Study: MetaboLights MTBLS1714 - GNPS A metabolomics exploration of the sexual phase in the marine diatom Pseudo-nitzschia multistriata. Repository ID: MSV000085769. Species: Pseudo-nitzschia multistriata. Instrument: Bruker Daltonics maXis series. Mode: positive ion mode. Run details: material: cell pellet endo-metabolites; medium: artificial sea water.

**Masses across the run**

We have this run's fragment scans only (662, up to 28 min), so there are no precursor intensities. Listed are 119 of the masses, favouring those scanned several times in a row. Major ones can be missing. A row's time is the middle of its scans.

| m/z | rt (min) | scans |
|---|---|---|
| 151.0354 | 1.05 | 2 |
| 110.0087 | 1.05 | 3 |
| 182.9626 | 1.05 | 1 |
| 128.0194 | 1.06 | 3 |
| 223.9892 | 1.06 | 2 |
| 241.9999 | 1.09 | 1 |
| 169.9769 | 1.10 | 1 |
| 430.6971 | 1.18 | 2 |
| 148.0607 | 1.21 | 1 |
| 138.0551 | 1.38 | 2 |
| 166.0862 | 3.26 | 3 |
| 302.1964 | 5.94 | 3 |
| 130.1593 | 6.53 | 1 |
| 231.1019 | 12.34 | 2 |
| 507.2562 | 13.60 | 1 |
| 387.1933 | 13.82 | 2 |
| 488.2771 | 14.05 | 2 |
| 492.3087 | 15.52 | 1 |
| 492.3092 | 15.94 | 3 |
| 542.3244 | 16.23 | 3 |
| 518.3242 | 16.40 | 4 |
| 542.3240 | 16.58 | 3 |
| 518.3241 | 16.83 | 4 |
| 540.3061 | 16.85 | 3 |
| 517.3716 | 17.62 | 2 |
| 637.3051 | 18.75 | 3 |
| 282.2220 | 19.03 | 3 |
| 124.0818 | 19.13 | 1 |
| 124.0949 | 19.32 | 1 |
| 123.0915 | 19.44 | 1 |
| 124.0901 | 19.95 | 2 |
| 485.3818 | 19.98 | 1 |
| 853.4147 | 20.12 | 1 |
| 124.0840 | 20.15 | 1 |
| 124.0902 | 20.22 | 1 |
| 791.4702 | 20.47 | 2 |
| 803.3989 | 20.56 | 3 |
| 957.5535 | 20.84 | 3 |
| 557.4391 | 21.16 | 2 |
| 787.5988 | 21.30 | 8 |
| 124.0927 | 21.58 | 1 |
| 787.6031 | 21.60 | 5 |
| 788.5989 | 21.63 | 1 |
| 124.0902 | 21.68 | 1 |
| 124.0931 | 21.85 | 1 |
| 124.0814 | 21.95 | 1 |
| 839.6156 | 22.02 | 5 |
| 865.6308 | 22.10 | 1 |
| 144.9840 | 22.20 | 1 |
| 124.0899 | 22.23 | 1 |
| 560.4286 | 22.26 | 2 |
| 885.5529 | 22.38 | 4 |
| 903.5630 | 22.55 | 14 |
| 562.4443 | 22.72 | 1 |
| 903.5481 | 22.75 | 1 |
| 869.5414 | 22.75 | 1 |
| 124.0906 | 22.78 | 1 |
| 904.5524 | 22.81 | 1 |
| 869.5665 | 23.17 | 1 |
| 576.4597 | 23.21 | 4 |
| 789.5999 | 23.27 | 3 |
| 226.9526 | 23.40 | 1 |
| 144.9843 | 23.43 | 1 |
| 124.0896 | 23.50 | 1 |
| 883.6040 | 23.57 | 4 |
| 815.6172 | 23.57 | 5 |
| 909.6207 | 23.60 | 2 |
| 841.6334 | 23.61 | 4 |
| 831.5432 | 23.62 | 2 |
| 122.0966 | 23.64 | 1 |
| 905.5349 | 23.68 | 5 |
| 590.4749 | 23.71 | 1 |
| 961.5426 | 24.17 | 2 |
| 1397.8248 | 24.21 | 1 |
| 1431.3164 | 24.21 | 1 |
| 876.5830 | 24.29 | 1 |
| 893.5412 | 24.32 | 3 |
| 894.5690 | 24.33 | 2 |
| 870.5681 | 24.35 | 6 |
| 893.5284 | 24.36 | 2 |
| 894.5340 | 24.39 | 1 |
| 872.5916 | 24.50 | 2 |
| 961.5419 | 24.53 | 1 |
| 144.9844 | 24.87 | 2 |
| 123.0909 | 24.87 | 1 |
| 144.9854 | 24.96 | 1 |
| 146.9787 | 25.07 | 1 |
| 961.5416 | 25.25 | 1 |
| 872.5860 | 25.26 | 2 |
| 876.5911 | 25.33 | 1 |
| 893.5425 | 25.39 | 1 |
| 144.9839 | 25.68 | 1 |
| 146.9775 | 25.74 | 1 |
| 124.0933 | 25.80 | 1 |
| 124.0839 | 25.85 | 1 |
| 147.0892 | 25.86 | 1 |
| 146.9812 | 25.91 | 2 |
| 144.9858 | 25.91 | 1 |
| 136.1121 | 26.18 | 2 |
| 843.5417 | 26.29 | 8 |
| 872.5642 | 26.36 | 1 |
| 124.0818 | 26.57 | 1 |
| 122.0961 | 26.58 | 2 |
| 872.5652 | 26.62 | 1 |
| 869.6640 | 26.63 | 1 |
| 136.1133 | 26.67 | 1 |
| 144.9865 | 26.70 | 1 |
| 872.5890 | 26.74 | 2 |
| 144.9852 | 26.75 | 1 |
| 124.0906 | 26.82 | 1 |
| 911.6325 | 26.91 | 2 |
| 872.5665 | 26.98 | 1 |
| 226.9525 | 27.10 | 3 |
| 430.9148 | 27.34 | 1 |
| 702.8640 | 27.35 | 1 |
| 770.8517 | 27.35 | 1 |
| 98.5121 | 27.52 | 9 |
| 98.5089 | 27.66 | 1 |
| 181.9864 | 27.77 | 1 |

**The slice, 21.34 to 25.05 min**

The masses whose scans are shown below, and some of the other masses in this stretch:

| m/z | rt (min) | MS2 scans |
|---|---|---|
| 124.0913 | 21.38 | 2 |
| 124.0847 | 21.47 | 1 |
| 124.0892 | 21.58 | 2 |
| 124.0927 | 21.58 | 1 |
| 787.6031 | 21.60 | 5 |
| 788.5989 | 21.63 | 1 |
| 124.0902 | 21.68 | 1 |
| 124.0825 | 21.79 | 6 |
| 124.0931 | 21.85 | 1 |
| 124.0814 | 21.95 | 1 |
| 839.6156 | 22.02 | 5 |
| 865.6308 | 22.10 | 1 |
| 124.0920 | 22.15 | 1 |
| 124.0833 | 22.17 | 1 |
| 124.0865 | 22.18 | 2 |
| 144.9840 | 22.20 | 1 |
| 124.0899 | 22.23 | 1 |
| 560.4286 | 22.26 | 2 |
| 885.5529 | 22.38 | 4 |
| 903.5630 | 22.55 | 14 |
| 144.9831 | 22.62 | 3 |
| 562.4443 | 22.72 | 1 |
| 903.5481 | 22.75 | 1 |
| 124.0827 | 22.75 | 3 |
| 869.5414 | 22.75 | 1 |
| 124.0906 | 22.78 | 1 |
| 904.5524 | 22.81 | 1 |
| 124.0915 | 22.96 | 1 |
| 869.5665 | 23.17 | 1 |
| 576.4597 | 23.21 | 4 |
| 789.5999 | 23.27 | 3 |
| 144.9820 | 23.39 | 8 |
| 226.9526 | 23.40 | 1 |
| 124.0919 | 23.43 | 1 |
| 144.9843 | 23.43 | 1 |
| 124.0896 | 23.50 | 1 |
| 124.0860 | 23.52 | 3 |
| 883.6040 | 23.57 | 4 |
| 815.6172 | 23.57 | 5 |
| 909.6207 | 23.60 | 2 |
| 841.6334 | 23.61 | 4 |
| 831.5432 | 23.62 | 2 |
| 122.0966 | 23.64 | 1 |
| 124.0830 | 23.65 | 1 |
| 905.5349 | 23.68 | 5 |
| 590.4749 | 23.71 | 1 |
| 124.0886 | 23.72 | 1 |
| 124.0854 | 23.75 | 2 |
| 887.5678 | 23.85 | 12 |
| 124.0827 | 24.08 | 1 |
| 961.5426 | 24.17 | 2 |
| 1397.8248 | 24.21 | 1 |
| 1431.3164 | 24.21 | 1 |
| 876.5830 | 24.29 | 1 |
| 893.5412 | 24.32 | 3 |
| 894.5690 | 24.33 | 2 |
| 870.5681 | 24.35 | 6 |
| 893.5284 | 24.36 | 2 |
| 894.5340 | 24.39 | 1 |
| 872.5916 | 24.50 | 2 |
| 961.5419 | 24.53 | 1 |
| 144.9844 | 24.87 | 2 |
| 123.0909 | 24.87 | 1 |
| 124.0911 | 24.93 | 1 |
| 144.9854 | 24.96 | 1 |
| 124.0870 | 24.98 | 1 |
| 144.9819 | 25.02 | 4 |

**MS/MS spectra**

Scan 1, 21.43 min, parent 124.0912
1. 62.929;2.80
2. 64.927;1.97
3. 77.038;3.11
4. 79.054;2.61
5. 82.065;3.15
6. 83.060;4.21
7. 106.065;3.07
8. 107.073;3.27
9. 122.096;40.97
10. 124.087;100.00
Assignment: No confident match or formula.

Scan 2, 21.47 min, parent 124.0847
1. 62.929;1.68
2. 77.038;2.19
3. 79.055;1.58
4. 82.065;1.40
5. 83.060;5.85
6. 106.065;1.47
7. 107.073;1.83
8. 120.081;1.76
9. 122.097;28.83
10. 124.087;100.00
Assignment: Unassigned.

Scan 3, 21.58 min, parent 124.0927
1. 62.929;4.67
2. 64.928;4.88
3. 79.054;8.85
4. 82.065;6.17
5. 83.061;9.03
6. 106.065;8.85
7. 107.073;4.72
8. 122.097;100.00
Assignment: Unassigned.

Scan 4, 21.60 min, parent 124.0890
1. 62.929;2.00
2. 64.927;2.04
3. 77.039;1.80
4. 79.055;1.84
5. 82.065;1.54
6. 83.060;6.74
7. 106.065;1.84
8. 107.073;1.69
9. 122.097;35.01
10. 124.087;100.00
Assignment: Low-mass fragments fit 79.055 C6H7+, 77.039 C6H5+.

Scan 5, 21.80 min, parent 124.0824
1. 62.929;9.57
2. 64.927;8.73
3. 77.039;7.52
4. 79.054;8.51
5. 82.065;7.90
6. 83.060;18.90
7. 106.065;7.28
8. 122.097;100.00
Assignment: Unknown.

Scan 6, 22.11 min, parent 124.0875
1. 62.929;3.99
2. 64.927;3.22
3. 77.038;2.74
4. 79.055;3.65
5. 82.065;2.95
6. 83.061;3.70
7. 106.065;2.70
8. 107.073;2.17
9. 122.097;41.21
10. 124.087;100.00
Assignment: Tentative composition C6H10N3+.

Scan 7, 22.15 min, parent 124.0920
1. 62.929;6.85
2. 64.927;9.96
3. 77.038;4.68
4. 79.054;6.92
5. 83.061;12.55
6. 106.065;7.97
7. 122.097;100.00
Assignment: No confident match or formula.

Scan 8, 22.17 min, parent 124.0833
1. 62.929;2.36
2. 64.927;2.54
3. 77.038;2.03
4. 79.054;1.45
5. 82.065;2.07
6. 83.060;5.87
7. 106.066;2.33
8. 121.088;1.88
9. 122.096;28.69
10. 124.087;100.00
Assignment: Unknown.

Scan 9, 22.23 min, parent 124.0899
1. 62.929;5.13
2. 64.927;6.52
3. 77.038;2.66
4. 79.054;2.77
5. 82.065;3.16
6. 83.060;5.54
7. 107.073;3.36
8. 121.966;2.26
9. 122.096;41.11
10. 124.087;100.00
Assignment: Low-mass fragments fit 79.054 C6H7+.

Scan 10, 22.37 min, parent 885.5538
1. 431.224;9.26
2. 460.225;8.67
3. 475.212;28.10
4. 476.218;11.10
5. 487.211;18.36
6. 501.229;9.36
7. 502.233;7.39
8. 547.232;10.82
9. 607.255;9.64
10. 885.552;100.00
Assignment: Tentative composition C55H73N4O6+. Class: Tetrapyrroles and derivatives.
Peaks: 460.225 C27H30N3O4+; 502.233 C29H32N3O5+; 607.255 C35H35N4O6+; 885.552 C55H73N4O6+ precursor
Possible structures for C55H72N4O6 [M+H]+ (probability): 27% Pheophytin-b, C=Cc1c(C)c2cc3nc(c4c5[nH]c(cc6nc(cc1[nH]2)C(C=O)=C6CC)c(C)c5C(=O)C4C(=O)OC)C(CCC(=O)OCC=C(C)CCCC(C)CCCC(C)CCCC(C)C)C3C; 12% CC=C1c2cc3[nH]c4c(c3C)C(=O)C(C(=O)OC)=c4c3nc(cc4[nH]c(cc(n2)C1C)c(=C(C)O)c4C)C(C)C3CCC(=O)OCC=C(C)CCCC(C)CCCC(C)CCC=C(C)C; 9% C=CC1=C(C)C2=NC1=CC1=NC(=CC3=NC4=C(C5=NC(=C2)C(C)C5CCC(=O)OCC=C(C)CCCC(C)CCCC(C)CCCC(C)C)C(O)(C(=O)OC)C(=O)C4=C3C)C(CC)=C1C; 4% C=Cc1c(C=O)c2cc3nc(c4c5[nH]c(cc6nc(cc1[nH]2)C(C)=C6CC)c(C)c5C(=O)C4C(=O)OC)C(CCC(=O)OCC=C(C)CCCC(C)CCCC(C)CCCC(C)C)C3C; 48% other

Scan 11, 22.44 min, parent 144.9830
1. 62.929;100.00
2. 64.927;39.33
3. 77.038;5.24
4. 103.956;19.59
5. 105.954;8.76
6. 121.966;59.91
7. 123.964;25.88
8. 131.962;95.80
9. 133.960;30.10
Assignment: Likely inorganic or metal-containing ion.

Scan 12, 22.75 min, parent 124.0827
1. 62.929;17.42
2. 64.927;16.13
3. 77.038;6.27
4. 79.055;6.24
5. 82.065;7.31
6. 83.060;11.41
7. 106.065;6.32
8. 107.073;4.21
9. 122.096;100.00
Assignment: No confident match or formula.

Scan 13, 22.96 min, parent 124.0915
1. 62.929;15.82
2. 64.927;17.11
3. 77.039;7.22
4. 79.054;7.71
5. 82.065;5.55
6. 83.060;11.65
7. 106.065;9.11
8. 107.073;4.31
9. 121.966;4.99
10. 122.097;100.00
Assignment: No confident match or formula.

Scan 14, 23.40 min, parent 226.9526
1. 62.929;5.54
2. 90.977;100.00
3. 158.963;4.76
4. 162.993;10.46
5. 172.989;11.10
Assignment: Likely salt cluster ion.

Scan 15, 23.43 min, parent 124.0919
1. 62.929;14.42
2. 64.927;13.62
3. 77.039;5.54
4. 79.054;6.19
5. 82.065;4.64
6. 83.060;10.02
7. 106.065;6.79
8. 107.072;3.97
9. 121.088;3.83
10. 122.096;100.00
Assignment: No confident match or formula.

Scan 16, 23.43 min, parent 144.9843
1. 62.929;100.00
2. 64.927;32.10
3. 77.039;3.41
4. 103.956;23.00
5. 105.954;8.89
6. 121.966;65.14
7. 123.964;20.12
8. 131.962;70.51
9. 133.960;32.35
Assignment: Likely inorganic or metal-containing ion.

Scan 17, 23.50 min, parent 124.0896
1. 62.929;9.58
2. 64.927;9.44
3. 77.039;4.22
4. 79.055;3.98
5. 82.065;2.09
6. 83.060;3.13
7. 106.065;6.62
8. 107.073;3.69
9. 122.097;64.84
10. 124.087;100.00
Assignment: Low-mass fragments fit 79.055 C6H7+.

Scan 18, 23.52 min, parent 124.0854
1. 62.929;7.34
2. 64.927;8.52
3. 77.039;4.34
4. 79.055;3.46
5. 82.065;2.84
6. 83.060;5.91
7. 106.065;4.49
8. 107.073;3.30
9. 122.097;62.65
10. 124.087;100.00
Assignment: Low-mass fragments fit 83.060 C4H7N2+, 77.039 C6H5+.

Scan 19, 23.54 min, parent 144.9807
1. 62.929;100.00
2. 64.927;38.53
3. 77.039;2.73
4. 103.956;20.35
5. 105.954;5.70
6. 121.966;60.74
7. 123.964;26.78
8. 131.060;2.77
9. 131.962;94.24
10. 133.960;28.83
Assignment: Likely inorganic or metal-containing ion.

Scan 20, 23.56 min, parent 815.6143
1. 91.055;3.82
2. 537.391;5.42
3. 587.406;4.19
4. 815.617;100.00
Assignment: Tentative composition C51H84NaO6+.
Peaks: 91.055 C7H7+; 537.391 C33H54NaO4+; 587.406 C37H56NaO4+; 815.617 C51H84NaO6+ precursor

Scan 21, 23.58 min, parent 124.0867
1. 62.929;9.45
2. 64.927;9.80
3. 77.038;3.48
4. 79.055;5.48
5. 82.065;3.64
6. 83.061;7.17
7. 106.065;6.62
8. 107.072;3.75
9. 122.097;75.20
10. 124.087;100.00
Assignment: Tentative composition C6H10N3+. This spectrum alone may not be enough to confirm it.

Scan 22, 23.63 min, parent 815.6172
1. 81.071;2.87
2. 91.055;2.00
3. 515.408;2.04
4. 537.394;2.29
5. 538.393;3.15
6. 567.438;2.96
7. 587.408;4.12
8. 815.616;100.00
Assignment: C51H84NaO6+; most likely C51H84O6 as [M+Na]+. No structure assigned. Class: Glycerolipids.
Peaks: 81.071 C6H9+; 91.055 C7H7+; 567.438 C35H60NaO4+; 587.408 C37H56NaO4+; 815.616 C51H84NaO6+ precursor

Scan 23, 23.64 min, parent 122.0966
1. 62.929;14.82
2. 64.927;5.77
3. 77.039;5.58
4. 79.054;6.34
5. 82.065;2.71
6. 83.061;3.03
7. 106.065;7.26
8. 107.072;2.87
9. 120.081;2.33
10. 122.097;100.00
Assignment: C8H12N+; most likely C8H11N as [M+H]+. No structure assigned.

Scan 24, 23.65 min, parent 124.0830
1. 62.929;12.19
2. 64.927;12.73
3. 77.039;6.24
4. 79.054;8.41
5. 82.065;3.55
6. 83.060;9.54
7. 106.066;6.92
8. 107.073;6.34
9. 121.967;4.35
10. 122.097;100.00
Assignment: No annotation.

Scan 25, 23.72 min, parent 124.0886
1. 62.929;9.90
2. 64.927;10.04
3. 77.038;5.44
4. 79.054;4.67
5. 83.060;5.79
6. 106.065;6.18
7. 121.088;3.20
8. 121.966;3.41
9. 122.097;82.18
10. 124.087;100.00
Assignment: Low-mass fragments fit 83.060 C4H7N2+, 79.054 C6H7+, 77.038 C6H5+.

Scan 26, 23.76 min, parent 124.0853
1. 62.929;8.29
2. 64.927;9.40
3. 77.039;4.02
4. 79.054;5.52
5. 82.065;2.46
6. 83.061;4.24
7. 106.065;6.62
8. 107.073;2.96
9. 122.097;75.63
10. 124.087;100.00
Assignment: Low-mass fragments fit 83.061 C4H7N2+, 79.054 C6H7+, 77.039 C6H5+.

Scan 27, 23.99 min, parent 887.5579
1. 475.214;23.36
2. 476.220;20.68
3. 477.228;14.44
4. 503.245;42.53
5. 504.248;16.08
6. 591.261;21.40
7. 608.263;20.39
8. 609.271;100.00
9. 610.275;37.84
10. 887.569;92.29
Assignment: Tentative composition C55H73N4O6+. The selected precursor is its M+2 isotope peak.

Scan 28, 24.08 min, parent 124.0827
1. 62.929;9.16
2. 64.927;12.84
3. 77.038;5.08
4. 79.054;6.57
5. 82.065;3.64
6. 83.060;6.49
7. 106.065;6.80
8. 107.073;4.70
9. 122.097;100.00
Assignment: Unassigned.

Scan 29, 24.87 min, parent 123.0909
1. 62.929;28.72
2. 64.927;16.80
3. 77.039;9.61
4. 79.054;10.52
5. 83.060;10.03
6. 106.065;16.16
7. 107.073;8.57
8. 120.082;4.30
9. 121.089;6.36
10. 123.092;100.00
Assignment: C7H11N2+; most likely C7H10N2 as [M+H]+. No structure assigned.

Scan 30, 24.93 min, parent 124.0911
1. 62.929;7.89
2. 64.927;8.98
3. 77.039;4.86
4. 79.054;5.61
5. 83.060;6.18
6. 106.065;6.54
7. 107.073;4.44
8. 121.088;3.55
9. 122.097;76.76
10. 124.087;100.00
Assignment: No confident match or formula.

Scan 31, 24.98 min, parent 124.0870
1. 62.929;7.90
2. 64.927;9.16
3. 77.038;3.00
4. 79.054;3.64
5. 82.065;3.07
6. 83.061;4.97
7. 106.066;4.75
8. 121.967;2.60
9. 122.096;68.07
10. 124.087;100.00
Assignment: Tentative composition C6H10N3+.

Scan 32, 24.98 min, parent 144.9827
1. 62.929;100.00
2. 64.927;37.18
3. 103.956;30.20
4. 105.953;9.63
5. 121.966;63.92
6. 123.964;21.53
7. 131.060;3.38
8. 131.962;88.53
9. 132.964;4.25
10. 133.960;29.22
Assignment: Likely inorganic or metal-containing ion.

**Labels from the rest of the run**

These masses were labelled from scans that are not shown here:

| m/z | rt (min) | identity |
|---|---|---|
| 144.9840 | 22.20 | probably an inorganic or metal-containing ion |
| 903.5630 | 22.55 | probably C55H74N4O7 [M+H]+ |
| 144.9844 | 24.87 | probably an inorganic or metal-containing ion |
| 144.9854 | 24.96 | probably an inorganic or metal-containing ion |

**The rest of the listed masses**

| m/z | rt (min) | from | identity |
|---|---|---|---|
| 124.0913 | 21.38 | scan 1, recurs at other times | unassigned (perhaps background, or a peak's tail) |
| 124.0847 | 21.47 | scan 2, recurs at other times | unassigned (perhaps background, or a peak's tail) |
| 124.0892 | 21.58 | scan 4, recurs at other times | unassigned (perhaps background, or a peak's tail) |
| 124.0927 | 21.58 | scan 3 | unassigned |
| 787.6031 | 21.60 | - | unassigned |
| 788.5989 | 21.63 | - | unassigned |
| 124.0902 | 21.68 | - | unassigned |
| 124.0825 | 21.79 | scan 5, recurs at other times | unassigned (perhaps background, or a peak's tail) |
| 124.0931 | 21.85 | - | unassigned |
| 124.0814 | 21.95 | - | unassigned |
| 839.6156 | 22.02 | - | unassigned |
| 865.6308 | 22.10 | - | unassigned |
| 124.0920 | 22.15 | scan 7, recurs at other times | unassigned (perhaps background, or a peak's tail) |
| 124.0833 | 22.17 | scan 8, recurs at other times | unassigned (perhaps background, or a peak's tail) |
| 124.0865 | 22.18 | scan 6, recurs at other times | tentatively C6H10N3+ (perhaps background, or a peak's tail) |
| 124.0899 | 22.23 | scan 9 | unassigned |
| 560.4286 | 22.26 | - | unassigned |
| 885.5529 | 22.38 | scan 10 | tentatively C55H73N4O6+ |
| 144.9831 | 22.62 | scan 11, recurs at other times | probably an inorganic or metal-containing ion (perhaps background, or a peak's tail) |
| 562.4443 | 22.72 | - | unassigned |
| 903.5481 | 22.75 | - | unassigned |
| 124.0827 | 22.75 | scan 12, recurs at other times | unassigned (perhaps background, or a peak's tail) |
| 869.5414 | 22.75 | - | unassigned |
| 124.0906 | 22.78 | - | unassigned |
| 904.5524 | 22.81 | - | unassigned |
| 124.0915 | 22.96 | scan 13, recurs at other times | unassigned (perhaps background, or a peak's tail) |
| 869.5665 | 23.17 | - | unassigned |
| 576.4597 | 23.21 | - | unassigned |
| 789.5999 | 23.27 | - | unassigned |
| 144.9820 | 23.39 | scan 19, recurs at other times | probably an inorganic or metal-containing ion (perhaps background, or a peak's tail) |
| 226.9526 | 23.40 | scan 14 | probably a salt cluster ion |
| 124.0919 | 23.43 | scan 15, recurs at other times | unassigned (perhaps background, or a peak's tail) |
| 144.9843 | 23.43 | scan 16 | probably an inorganic or metal-containing ion |
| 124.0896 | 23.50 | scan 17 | unassigned |
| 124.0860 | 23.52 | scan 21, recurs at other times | tentatively C6H10N3+ (perhaps background, or a peak's tail) |
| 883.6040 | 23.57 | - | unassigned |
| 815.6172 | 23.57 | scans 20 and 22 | probably C51H84O6 [M+Na]+ |
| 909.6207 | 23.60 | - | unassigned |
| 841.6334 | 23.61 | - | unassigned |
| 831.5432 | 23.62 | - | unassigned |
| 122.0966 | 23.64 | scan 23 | probably C8H11N [M+H]+ |
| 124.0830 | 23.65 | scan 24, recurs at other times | unassigned (perhaps background, or a peak's tail) |
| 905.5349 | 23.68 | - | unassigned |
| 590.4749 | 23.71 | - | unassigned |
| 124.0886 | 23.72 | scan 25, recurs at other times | unassigned (perhaps background, or a peak's tail) |
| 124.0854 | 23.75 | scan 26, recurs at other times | unassigned (perhaps background, or a peak's tail) |
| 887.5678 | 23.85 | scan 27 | perhaps an isotope peak of C55H73N4O6+ |
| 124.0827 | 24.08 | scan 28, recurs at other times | unassigned (perhaps background, or a peak's tail) |
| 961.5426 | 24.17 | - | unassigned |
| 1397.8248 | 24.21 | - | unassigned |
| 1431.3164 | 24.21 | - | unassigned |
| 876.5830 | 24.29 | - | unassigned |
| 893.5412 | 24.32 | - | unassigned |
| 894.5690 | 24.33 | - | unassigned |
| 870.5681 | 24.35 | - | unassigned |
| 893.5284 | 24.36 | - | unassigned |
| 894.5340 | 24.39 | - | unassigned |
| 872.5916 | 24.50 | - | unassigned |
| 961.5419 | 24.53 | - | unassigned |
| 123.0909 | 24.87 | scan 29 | probably C7H10N2 [M+H]+ |
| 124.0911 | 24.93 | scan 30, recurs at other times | unassigned (perhaps background, or a peak's tail) |
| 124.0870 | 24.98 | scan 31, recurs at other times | tentatively C6H10N3+ (perhaps background, or a peak's tail) |
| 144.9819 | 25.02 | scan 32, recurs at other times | probably an inorganic or metal-containing ion (perhaps background, or a peak's tail) |